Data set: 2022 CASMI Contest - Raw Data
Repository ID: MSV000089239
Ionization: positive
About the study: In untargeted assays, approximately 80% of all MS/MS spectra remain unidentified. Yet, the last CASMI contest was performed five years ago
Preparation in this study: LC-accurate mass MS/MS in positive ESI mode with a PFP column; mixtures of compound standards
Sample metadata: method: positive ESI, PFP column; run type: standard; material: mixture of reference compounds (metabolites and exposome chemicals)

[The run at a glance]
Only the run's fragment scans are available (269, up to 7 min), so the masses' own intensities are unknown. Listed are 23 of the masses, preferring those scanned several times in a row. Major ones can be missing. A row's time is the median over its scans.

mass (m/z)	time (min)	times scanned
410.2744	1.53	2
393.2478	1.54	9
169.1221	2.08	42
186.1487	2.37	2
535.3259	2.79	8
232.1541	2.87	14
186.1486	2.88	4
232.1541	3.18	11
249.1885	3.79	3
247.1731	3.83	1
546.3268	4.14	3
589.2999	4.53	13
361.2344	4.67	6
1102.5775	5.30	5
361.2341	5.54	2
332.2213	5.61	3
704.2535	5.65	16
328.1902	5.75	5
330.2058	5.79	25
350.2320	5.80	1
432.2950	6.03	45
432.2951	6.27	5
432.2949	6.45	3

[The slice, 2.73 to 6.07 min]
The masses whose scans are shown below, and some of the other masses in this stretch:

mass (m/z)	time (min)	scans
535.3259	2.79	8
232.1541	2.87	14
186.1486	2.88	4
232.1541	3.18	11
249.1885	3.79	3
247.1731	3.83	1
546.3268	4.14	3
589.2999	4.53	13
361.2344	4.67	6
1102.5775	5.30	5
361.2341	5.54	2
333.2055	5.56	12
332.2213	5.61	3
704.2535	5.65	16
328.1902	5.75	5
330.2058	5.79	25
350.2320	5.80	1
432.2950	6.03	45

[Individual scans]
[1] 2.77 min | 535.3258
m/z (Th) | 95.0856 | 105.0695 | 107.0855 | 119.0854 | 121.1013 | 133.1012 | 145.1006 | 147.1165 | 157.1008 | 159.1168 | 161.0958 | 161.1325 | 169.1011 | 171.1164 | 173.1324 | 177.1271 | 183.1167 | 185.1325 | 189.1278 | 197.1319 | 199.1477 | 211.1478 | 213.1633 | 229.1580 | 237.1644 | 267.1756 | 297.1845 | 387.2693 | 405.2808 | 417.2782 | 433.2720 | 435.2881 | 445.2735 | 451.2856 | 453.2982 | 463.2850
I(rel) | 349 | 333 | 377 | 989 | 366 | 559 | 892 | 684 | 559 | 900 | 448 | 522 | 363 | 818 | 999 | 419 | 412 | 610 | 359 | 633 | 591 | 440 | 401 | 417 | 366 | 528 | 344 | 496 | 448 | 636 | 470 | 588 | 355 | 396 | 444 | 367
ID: [M+H]+ of C30H46O8; best candidate, uncertain: CC1(CO)CC(O)C2(C(=O)O)CCC34CC3(C=CC3C5(C)C(O)C(O)C(O)C(C)(CO)C5CCC34C)C2C1. Likely class: Prenol lipids.
Peak assignments: m/z 95.0856 C7H11+; m/z 105.0695 C8H9+; m/z 107.0855 C8H11+; m/z 119.0854 C9H11+; m/z 121.1013 C9H13+; m/z 133.1012 C10H13+; m/z 145.1006 C11H13+; m/z 147.1165 C11H15+; m/z 157.1008 C12H13+; m/z 159.1168 C12H15+; m/z 161.0958 C11H13O+; m/z 161.1325 C12H17+; m/z 169.1011 C13H13+; m/z 171.1164 C13H15+; m/z 173.1324 C13H17+; m/z 177.1271 C12H17O+; m/z 183.1167 C14H15+; m/z 185.1325 C14H17+; m/z 189.1278 C13H17O+; m/z 197.1319 C15H17+; m/z 199.1477 C15H19+; m/z 211.1478 C16H19+; m/z 213.1633 C16H21+; m/z 229.1580 C16H21O+; m/z 237.1644 C18H21+; m/z 297.1845 C20H25O2+; m/z 417.2782 C29H37O2+; m/z 435.2881 C29H39O3+; m/z 445.2735 C30H37O3+; m/z 463.2850 C30H39O4+
Ranked candidates for C30H46O8 [M+H]+: 0.63 CC1(CO)CC(O)C2(C(=O)O)CCC34CC3(C=CC3C5(C)C(O)C(O)C(O)C(C)(CO)C5CCC34C)C2C1; 0.11 CC1(CO)CC(O)C2(C(=O)O)CCC34CC3(C=CC3C5(C)CC(O)C(O)C(CO)(CO)C5CCC34C)C2C1; 0.26 none of these

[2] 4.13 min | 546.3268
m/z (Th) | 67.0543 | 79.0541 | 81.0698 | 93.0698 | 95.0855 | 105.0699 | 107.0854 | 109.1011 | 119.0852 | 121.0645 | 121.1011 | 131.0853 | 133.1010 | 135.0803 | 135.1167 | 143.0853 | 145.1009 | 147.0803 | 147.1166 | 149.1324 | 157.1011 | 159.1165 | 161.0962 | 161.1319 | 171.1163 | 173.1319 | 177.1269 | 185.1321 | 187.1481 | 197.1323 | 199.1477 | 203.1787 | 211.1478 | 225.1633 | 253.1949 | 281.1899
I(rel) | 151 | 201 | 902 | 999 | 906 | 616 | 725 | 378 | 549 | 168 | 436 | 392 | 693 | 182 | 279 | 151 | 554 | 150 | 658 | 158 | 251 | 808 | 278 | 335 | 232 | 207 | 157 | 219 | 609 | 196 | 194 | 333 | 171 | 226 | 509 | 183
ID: Ion formula probably C27H48NO10+.
Peak assignments: m/z 67.0543 C5H7+; m/z 79.0541 C6H7+; m/z 81.0698 C6H9+; m/z 93.0698 C7H9+; m/z 95.0855 C7H11+; m/z 105.0699 C8H9+; m/z 107.0854 C8H11+; m/z 109.1011 C8H13+; m/z 119.0852 C9H11+; m/z 121.0645 C8H9O+; m/z 121.1011 C9H13+; m/z 131.0853 C10H11+; m/z 133.1010 C10H13+; m/z 135.0803 C9H11O+; m/z 135.1167 C10H15+; m/z 143.0853 C11H11+; m/z 145.1009 C11H13+; m/z 147.0803 C10H11O+; m/z 147.1166 C11H15+; m/z 149.1324 C11H17+; m/z 157.1011 C12H13+; m/z 159.1165 C12H15+; m/z 161.0962 C11H13O+; m/z 161.1319 C12H17+; m/z 171.1163 C13H15+; m/z 173.1319 C13H17+; m/z 177.1269 C12H17O+; m/z 185.1321 C14H17+; m/z 187.1481 C14H19+; m/z 197.1323 C15H17+; m/z 199.1477 C15H19+; m/z 203.1787 C15H23+; m/z 211.1478 C16H19+; m/z 225.1633 C17H21+; m/z 253.1949 C19H25+; m/z 281.1899 C20H25O+

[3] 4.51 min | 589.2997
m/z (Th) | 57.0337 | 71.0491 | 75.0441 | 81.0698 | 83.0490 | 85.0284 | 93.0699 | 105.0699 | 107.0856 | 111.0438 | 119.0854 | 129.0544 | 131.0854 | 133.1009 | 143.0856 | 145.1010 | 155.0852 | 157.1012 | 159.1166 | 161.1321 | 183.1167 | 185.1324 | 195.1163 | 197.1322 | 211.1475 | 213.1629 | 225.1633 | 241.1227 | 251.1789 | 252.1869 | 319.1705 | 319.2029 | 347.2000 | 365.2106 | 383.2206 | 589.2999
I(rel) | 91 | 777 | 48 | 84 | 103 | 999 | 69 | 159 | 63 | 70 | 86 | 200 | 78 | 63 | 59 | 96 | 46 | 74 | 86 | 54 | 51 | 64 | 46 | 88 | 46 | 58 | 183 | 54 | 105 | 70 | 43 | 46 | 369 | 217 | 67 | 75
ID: Tentatively CC(=O)OC1CC2C(CCC3=CC(OC4OC(C)C(O)C(O)C4O)CCC32C)C2(O)CCC(c3ccc(=O)oc3)C12C or a related isomer (C32H44O10, [M+H]+). Likely class: Steroids and steroid derivatives.
Peak assignments: m/z 57.0337 C3H5O+; m/z 71.0491 C4H7O+; m/z 75.0441 C3H7O2+; m/z 81.0698 C6H9+; m/z 83.0490 C5H7O+; m/z 85.0284 C4H5O2+; m/z 93.0699 C7H9+; m/z 105.0699 C8H9+; m/z 107.0856 C8H11+; m/z 111.0438 C6H7O2+; m/z 119.0854 C9H11+; m/z 129.0544 C6H9O3+; m/z 131.0854 C10H11+; m/z 133.1009 C10H13+; m/z 143.0856 C11H11+; m/z 145.1010 C11H13+; m/z 155.0852 C12H11+; m/z 157.1012 C12H13+; m/z 159.1166 C12H15+; m/z 161.1321 C12H17+; m/z 183.1167 C14H15+; m/z 185.1324 C14H17+; m/z 195.1163 C15H15+; m/z 197.1322 C15H17+; m/z 211.1475 C16H19+; m/z 213.1629 C16H21+; m/z 225.1633 C17H21+; m/z 241.1227 C16H17O2+; m/z 251.1789 C19H23+; m/z 347.2000 C24H27O2+; m/z 365.2106 C24H29O3+; m/z 383.2206 C24H31O4+; m/z 589.2999 precursor

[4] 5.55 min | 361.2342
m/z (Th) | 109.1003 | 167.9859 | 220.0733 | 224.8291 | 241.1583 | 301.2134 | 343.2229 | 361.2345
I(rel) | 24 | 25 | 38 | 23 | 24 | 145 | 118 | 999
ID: Ion C20H34NaO4+, likely [M+Na]+ of C20H34O4; structure open.

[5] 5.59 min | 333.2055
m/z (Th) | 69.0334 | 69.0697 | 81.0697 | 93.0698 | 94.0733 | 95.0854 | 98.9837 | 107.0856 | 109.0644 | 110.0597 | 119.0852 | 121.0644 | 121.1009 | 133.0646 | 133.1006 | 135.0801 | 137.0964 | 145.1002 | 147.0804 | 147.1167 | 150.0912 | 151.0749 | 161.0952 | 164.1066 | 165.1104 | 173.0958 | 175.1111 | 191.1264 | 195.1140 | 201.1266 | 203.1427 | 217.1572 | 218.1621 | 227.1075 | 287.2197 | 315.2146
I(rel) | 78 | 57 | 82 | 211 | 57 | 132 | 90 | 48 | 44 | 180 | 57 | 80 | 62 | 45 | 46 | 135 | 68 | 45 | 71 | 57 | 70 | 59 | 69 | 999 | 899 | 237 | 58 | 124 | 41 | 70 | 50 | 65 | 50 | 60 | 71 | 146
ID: Ion formula probably C20H29O4+. Some main peaks are unassigned, so the spectrum may be mixed.

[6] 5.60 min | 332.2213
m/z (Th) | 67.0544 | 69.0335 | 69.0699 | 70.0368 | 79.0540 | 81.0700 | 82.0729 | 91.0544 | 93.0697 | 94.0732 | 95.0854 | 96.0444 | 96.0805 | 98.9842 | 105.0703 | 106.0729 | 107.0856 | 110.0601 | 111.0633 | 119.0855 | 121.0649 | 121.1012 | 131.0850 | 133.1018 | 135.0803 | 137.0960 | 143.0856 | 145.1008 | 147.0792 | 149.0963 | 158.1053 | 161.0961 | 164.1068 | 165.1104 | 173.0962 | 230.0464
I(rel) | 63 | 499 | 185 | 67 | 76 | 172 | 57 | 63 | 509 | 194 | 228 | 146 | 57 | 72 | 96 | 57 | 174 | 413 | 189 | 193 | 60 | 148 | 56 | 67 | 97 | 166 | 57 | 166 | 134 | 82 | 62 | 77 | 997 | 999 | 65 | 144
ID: Ion formula probably C20H30NO3+.
Peak assignments: m/z 67.0544 C5H7+; m/z 69.0335 C4H5O+; m/z 69.0699 C5H9+; m/z 79.0540 C6H7+; m/z 81.0700 C6H9+; m/z 91.0544 C7H7+; m/z 93.0697 C7H9+; m/z 95.0854 C7H11+; m/z 96.0444 C5H6NO+; m/z 105.0703 C8H9+; m/z 107.0856 C8H11+; m/z 110.0601 C6H8NO+; m/z 119.0855 C9H11+; m/z 121.0649 C8H9O+; m/z 121.1012 C9H13+; m/z 131.0850 C10H11+; m/z 133.1018 C10H13+; m/z 135.0803 C9H11O+; m/z 137.0960 C9H13O+; m/z 143.0856 C11H11+; m/z 145.1008 C11H13+; m/z 149.0963 C10H13O+; m/z 161.0961 C11H13O+; m/z 164.1068 C10H14NO+; m/z 173.0962 C12H13O+

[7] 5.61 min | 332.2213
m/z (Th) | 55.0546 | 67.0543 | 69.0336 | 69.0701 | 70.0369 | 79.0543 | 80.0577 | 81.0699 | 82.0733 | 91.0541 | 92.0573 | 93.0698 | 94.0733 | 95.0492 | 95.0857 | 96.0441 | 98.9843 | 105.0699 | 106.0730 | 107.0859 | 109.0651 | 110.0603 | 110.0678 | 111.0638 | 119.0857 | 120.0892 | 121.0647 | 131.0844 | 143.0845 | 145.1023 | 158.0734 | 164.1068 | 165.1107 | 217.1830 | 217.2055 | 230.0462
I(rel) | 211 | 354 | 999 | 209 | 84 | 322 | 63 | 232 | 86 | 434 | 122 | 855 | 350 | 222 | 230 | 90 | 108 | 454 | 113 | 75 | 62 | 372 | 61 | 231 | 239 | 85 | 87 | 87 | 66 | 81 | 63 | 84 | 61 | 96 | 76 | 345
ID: Ion formula probably C20H30NO3+.
Peak assignments: m/z 55.0546 C4H7+; m/z 67.0543 C5H7+; m/z 69.0336 C4H5O+; m/z 69.0701 C5H9+; m/z 79.0543 C6H7+; m/z 81.0699 C6H9+; m/z 91.0541 C7H7+; m/z 93.0698 C7H9+; m/z 95.0492 C6H7O+; m/z 95.0857 C7H11+; m/z 96.0441 C5H6NO+; m/z 105.0699 C8H9+; m/z 107.0859 C8H11+; m/z 109.0651 C7H9O+; m/z 110.0603 C6H8NO+; m/z 119.0857 C9H11+; m/z 121.0647 C8H9O+; m/z 143.0845 C11H11+; m/z 164.1068 C10H14NO+

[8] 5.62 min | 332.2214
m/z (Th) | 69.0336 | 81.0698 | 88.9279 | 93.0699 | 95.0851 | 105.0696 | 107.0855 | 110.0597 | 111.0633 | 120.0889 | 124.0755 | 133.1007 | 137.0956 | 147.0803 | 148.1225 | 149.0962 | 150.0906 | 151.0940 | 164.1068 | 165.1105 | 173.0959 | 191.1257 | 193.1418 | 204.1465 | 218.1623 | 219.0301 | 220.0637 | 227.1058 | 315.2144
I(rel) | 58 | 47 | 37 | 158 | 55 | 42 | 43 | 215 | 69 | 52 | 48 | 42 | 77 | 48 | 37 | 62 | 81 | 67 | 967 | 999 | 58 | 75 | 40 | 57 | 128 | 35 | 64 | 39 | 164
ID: Ion formula probably C20H30NO3+.
Peak assignments: m/z 69.0336 C4H5O+; m/z 81.0698 C6H9+; m/z 93.0699 C7H9+; m/z 95.0851 C7H11+; m/z 105.0696 C8H9+; m/z 107.0855 C8H11+; m/z 110.0597 C6H8NO+; m/z 124.0755 C7H10NO+; m/z 133.1007 C10H13+; m/z 137.0956 C9H13O+; m/z 147.0803 C10H11O+; m/z 149.0962 C10H13O+; m/z 150.0906 C9H12NO+; m/z 164.1068 C10H14NO+; m/z 173.0959 C12H13O+

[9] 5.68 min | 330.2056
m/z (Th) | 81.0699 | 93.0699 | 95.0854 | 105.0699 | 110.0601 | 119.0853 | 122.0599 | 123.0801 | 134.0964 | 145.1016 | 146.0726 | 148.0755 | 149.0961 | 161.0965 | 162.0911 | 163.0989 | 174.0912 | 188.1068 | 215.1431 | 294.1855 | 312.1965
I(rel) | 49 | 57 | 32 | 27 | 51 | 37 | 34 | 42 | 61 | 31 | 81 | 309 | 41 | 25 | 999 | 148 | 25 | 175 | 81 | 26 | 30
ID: Tentatively CC(C)=CCCC(=CCCC(C)=CC=C1NC(=O)C=C1C)C(=O)O or a related isomer (C20H27NO3, [M+H]+).
Peak assignments: m/z 81.0699 C6H9+; m/z 93.0699 C7H9+; m/z 110.0601 C6H8NO+; m/z 123.0801 C8H11O+; m/z 134.0964 C9H12N+; m/z 148.0755 C9H10NO+; m/z 149.0961 C10H13O+; m/z 162.0911 C10H12NO+; m/z 163.0989 C10H13NO+•; m/z 188.1068 C12H14NO+; m/z 215.1431 C15H19O+
Ranked candidates for C20H27NO3 [M+H]+: 0.34 CC(C)=CCCC(=CCCC(C)=CC=C1NC(=O)C=C1C)C(=O)O; 0.66 none of these

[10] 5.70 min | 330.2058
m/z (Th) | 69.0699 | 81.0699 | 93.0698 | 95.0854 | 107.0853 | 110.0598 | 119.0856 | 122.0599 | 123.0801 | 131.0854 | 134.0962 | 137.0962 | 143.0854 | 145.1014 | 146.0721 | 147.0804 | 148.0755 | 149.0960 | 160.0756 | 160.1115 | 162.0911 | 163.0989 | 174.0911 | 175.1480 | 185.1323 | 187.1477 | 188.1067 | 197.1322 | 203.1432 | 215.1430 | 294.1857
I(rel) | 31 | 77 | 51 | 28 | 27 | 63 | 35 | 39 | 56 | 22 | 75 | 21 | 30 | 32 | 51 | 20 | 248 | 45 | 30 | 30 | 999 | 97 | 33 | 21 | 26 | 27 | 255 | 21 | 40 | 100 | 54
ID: Tentatively CC(C)=CCCC(=CCCC(C)=CC=C1NC(=O)C=C1C)C(=O)O or a related isomer (C20H27NO3, [M+H]+).
Peak assignments: m/z 81.0699 C6H9+; m/z 93.0698 C7H9+; m/z 110.0598 C6H8NO+; m/z 123.0801 C8H11O+; m/z 134.0962 C9H12N+; m/z 148.0755 C9H10NO+; m/z 149.0960 C10H13O+; m/z 162.0911 C10H12NO+; m/z 188.1067 C12H14NO+; m/z 215.1430 C15H19O+; m/z 294.1857 C20H24NO+
Ranked candidates for C20H27NO3 [M+H]+: 0.34 CC(C)=CCCC(=CCCC(C)=CC=C1NC(=O)C=C1C)C(=O)O; 0.66 none of these

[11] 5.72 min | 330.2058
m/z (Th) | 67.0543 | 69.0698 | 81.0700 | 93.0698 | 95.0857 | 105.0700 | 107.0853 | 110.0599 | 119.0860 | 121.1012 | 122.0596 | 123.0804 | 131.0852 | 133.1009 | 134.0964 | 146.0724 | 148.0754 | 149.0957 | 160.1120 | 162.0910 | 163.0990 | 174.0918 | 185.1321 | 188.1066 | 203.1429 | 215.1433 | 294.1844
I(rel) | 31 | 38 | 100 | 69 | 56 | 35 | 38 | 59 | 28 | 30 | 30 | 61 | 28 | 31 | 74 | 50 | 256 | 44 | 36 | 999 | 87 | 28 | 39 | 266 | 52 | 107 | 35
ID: Tentatively CC(C)=CCCC(=CCCC(C)=CC=C1NC(=O)C=C1C)C(=O)O or a related isomer (C20H27NO3, [M+H]+).
Peak assignments: m/z 81.0700 C6H9+; m/z 93.0698 C7H9+; m/z 95.0857 C7H11+; m/z 110.0599 C6H8NO+; m/z 123.0804 C8H11O+; m/z 134.0964 C9H12N+; m/z 148.0754 C9H10NO+; m/z 149.0957 C10H13O+; m/z 162.0910 C10H12NO+; m/z 188.1066 C12H14NO+; m/z 203.1429 C14H19O+; m/z 215.1433 C15H19O+
Ranked candidates for C20H27NO3 [M+H]+: 0.34 CC(C)=CCCC(=CCCC(C)=CC=C1NC(=O)C=C1C)C(=O)O; 0.66 none of these

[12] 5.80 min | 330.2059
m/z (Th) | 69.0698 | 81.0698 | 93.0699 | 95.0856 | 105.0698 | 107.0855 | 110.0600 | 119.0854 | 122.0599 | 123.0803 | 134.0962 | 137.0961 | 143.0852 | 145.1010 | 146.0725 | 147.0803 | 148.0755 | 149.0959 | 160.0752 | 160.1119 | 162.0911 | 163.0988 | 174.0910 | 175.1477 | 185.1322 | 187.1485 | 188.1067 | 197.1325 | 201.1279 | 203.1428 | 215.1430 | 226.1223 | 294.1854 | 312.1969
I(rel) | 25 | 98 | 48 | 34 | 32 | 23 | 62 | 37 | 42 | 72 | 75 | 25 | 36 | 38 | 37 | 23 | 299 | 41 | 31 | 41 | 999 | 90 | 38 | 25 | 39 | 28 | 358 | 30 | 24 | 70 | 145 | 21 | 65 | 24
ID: Tentatively CC(C)=CCCC(=CCCC(C)=CC=C1NC(=O)C=C1C)C(=O)O or a related isomer (C20H27NO3, [M+H]+).
Peak assignments: m/z 81.0698 C6H9+; m/z 93.0699 C7H9+; m/z 110.0600 C6H8NO+; m/z 122.0599 C7H8NO+; m/z 123.0803 C8H11O+; m/z 134.0962 C9H12N+; m/z 148.0755 C9H10NO+; m/z 149.0959 C10H13O+; m/z 160.1119 C11H14N+; m/z 162.0911 C10H12NO+; m/z 188.1067 C12H14NO+; m/z 203.1428 C14H19O+; m/z 215.1430 C15H19O+; m/z 294.1854 C20H24NO+
Ranked candidates for C20H27NO3 [M+H]+: 0.34 CC(C)=CCCC(=CCCC(C)=CC=C1NC(=O)C=C1C)C(=O)O; 0.66 none of these

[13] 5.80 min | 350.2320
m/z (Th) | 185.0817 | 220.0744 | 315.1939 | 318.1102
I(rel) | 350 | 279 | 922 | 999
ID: Ion formula C20H32NO4+; adduct and structure open.

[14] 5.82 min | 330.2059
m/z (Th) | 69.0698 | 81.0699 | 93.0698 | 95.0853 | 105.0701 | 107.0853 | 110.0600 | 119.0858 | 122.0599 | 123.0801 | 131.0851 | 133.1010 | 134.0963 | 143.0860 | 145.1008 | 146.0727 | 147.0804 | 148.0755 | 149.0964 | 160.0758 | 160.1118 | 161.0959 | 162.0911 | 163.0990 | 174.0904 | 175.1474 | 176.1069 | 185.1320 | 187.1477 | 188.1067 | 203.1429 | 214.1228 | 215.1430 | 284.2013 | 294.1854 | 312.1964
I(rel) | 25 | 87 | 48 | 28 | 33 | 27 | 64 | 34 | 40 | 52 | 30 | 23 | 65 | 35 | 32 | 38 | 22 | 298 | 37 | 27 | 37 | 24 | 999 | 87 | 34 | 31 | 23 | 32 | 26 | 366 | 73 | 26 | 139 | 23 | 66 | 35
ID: Tentatively CC(C)=CCCC(=CCCC(C)=CC=C1NC(=O)C=C1C)C(=O)O or a related isomer (C20H27NO3, [M+H]+).
Peak assignments: m/z 81.0699 C6H9+; m/z 93.0698 C7H9+; m/z 110.0600 C6H8NO+; m/z 123.0801 C8H11O+; m/z 134.0963 C9H12N+; m/z 148.0755 C9H10NO+; m/z 162.0911 C10H12NO+; m/z 188.1067 C12H14NO+; m/z 203.1429 C14H19O+; m/z 215.1430 C15H19O+; m/z 294.1854 C20H24NO+
Ranked candidates for C20H27NO3 [M+H]+: 0.34 CC(C)=CCCC(=CCCC(C)=CC=C1NC(=O)C=C1C)C(=O)O; 0.66 none of these

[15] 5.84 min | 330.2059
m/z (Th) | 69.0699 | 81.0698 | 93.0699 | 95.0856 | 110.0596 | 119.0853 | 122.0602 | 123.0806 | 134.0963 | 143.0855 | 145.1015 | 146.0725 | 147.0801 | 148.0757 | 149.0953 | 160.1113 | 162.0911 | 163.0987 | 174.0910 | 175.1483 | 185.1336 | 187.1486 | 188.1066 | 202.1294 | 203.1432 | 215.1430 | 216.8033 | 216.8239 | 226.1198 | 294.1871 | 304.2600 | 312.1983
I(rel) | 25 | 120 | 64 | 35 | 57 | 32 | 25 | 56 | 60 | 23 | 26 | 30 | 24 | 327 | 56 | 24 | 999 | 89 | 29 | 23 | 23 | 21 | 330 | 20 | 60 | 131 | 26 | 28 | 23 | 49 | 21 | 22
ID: Tentatively CC(C)=CCCC(=CCCC(C)=CC=C1NC(=O)C=C1C)C(=O)O or a related isomer (C20H27NO3, [M+H]+).
Peak assignments: m/z 81.0698 C6H9+; m/z 93.0699 C7H9+; m/z 110.0596 C6H8NO+; m/z 123.0806 C8H11O+; m/z 134.0963 C9H12N+; m/z 148.0757 C9H10NO+; m/z 149.0953 C10H13O+; m/z 162.0911 C10H12NO+; m/z 188.1066 C12H14NO+; m/z 203.1432 C14H19O+; m/z 215.1430 C15H19O+
Ranked candidates for C20H27NO3 [M+H]+: 0.34 CC(C)=CCCC(=CCCC(C)=CC=C1NC(=O)C=C1C)C(=O)O; 0.66 none of these

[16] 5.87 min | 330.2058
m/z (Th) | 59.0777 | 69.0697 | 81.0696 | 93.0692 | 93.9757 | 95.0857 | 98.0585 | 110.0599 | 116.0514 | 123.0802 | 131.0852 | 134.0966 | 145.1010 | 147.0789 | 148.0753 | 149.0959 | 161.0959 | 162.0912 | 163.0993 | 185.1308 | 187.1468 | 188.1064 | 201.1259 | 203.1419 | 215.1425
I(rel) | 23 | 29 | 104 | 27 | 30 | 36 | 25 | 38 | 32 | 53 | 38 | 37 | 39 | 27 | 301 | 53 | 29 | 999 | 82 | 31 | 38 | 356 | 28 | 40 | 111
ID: Ion C20H28NO3+, likely [M+H]+ of C20H27NO3; structure open.
Peak assignments: m/z 81.0696 C6H9+; m/z 123.0802 C8H11O+; m/z 148.0753 C9H10NO+; m/z 149.0959 C10H13O+; m/z 162.0912 C10H12NO+; m/z 188.1064 C12H14NO+; m/z 215.1425 C15H19O+
Ranked candidates for C20H27NO3 [M+H]+: 0.34 CC(C)=CCCC(=CCCC(C)=CC=C1NC(=O)C=C1C)C(=O)O; 0.66 none of these

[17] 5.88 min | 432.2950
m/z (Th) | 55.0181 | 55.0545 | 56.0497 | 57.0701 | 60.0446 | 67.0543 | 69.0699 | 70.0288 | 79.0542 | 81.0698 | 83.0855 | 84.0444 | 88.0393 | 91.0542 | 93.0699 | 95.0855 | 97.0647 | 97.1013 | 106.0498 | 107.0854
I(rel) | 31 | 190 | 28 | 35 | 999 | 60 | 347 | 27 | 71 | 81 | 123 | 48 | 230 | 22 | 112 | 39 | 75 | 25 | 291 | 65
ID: Ion C22H42NO7+, likely [M+H]+ of C22H41NO7; structure open. Likely class: Carboxylic acids and derivatives.
Peak assignments: m/z 55.0545 C4H7+; m/z 60.0446 C2H6NO+; m/z 67.0543 C5H7+; m/z 69.0699 C5H9+; m/z 79.0542 C6H7+; m/z 81.0698 C6H9+; m/z 83.0855 C6H11+; m/z 84.0444 C4H6NO+; m/z 88.0393 C3H6NO2+; m/z 93.0699 C7H9+; m/z 97.0647 C6H9O+; m/z 106.0498 C3H8NO3+; m/z 107.0854 C8H11+
Ranked candidates for C22H41NO7 [M+H]+: 0.27 CCC(C)CCC(O)CC(=O)OC(CCCCC(C)C)CC(=O)NC(CO)C(=O)O; 0.73 none of these

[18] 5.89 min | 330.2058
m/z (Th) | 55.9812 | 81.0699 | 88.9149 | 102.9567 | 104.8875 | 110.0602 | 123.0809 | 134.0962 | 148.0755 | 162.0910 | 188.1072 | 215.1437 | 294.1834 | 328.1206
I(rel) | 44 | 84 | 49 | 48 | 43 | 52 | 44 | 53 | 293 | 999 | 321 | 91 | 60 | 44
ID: Ion C20H28NO3+, likely [M+H]+ of C20H27NO3; structure open.
Peak assignments: m/z 81.0699 C6H9+; m/z 110.0602 C6H8NO+; m/z 123.0809 C8H11O+; m/z 134.0962 C9H12N+; m/z 148.0755 C9H10NO+; m/z 162.0910 C10H12NO+; m/z 188.1072 C12H14NO+; m/z 215.1437 C15H19O+
Ranked candidates for C20H27NO3 [M+H]+: 0.22 CC(C)=CCCC(=CCCC(C)=CC=C1NC(=O)C=C1C)C(=O)O; 0.78 none of these

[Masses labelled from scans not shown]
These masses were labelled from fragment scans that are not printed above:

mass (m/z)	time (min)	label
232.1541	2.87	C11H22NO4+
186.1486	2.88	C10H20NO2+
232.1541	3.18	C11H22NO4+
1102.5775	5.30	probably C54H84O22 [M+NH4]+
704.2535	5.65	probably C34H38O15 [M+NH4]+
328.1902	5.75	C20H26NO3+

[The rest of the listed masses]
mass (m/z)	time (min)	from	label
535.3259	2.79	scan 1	tentatively CC1(CO)CC(O)C2(C(=O)O)CCC34CC3(C=CC3C5(C)C(O)C(O)C(O)C(C)(CO)C5CCC34C)C2C1, C30H46O8 [M+H]+
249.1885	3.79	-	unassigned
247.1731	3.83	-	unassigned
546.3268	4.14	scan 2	tentatively C27H48NO10+
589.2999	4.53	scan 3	tentatively CC(=O)OC1CC2C(CCC3=CC(OC4OC(C)C(O)C(O)C4O)CCC32C)C2(O)CCC(c3ccc(=O)oc3)C12C or an isomer, C32H44O10 [M+H]+
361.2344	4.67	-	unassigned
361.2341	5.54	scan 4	probably C20H34O4 [M+Na]+
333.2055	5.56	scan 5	tentatively C20H29O4+ (the spectrum may be mixed)
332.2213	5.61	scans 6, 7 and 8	tentatively C20H30NO3+
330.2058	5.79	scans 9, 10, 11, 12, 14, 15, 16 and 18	tentatively CC(C)=CCCC(=CCCC(C)=CC=C1NC(=O)C=C1C)C(=O)O or an isomer, C20H27NO3 [M+H]+
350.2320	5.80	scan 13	probably C20H32NO4+
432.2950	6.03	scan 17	probably C22H41NO7 [M+H]+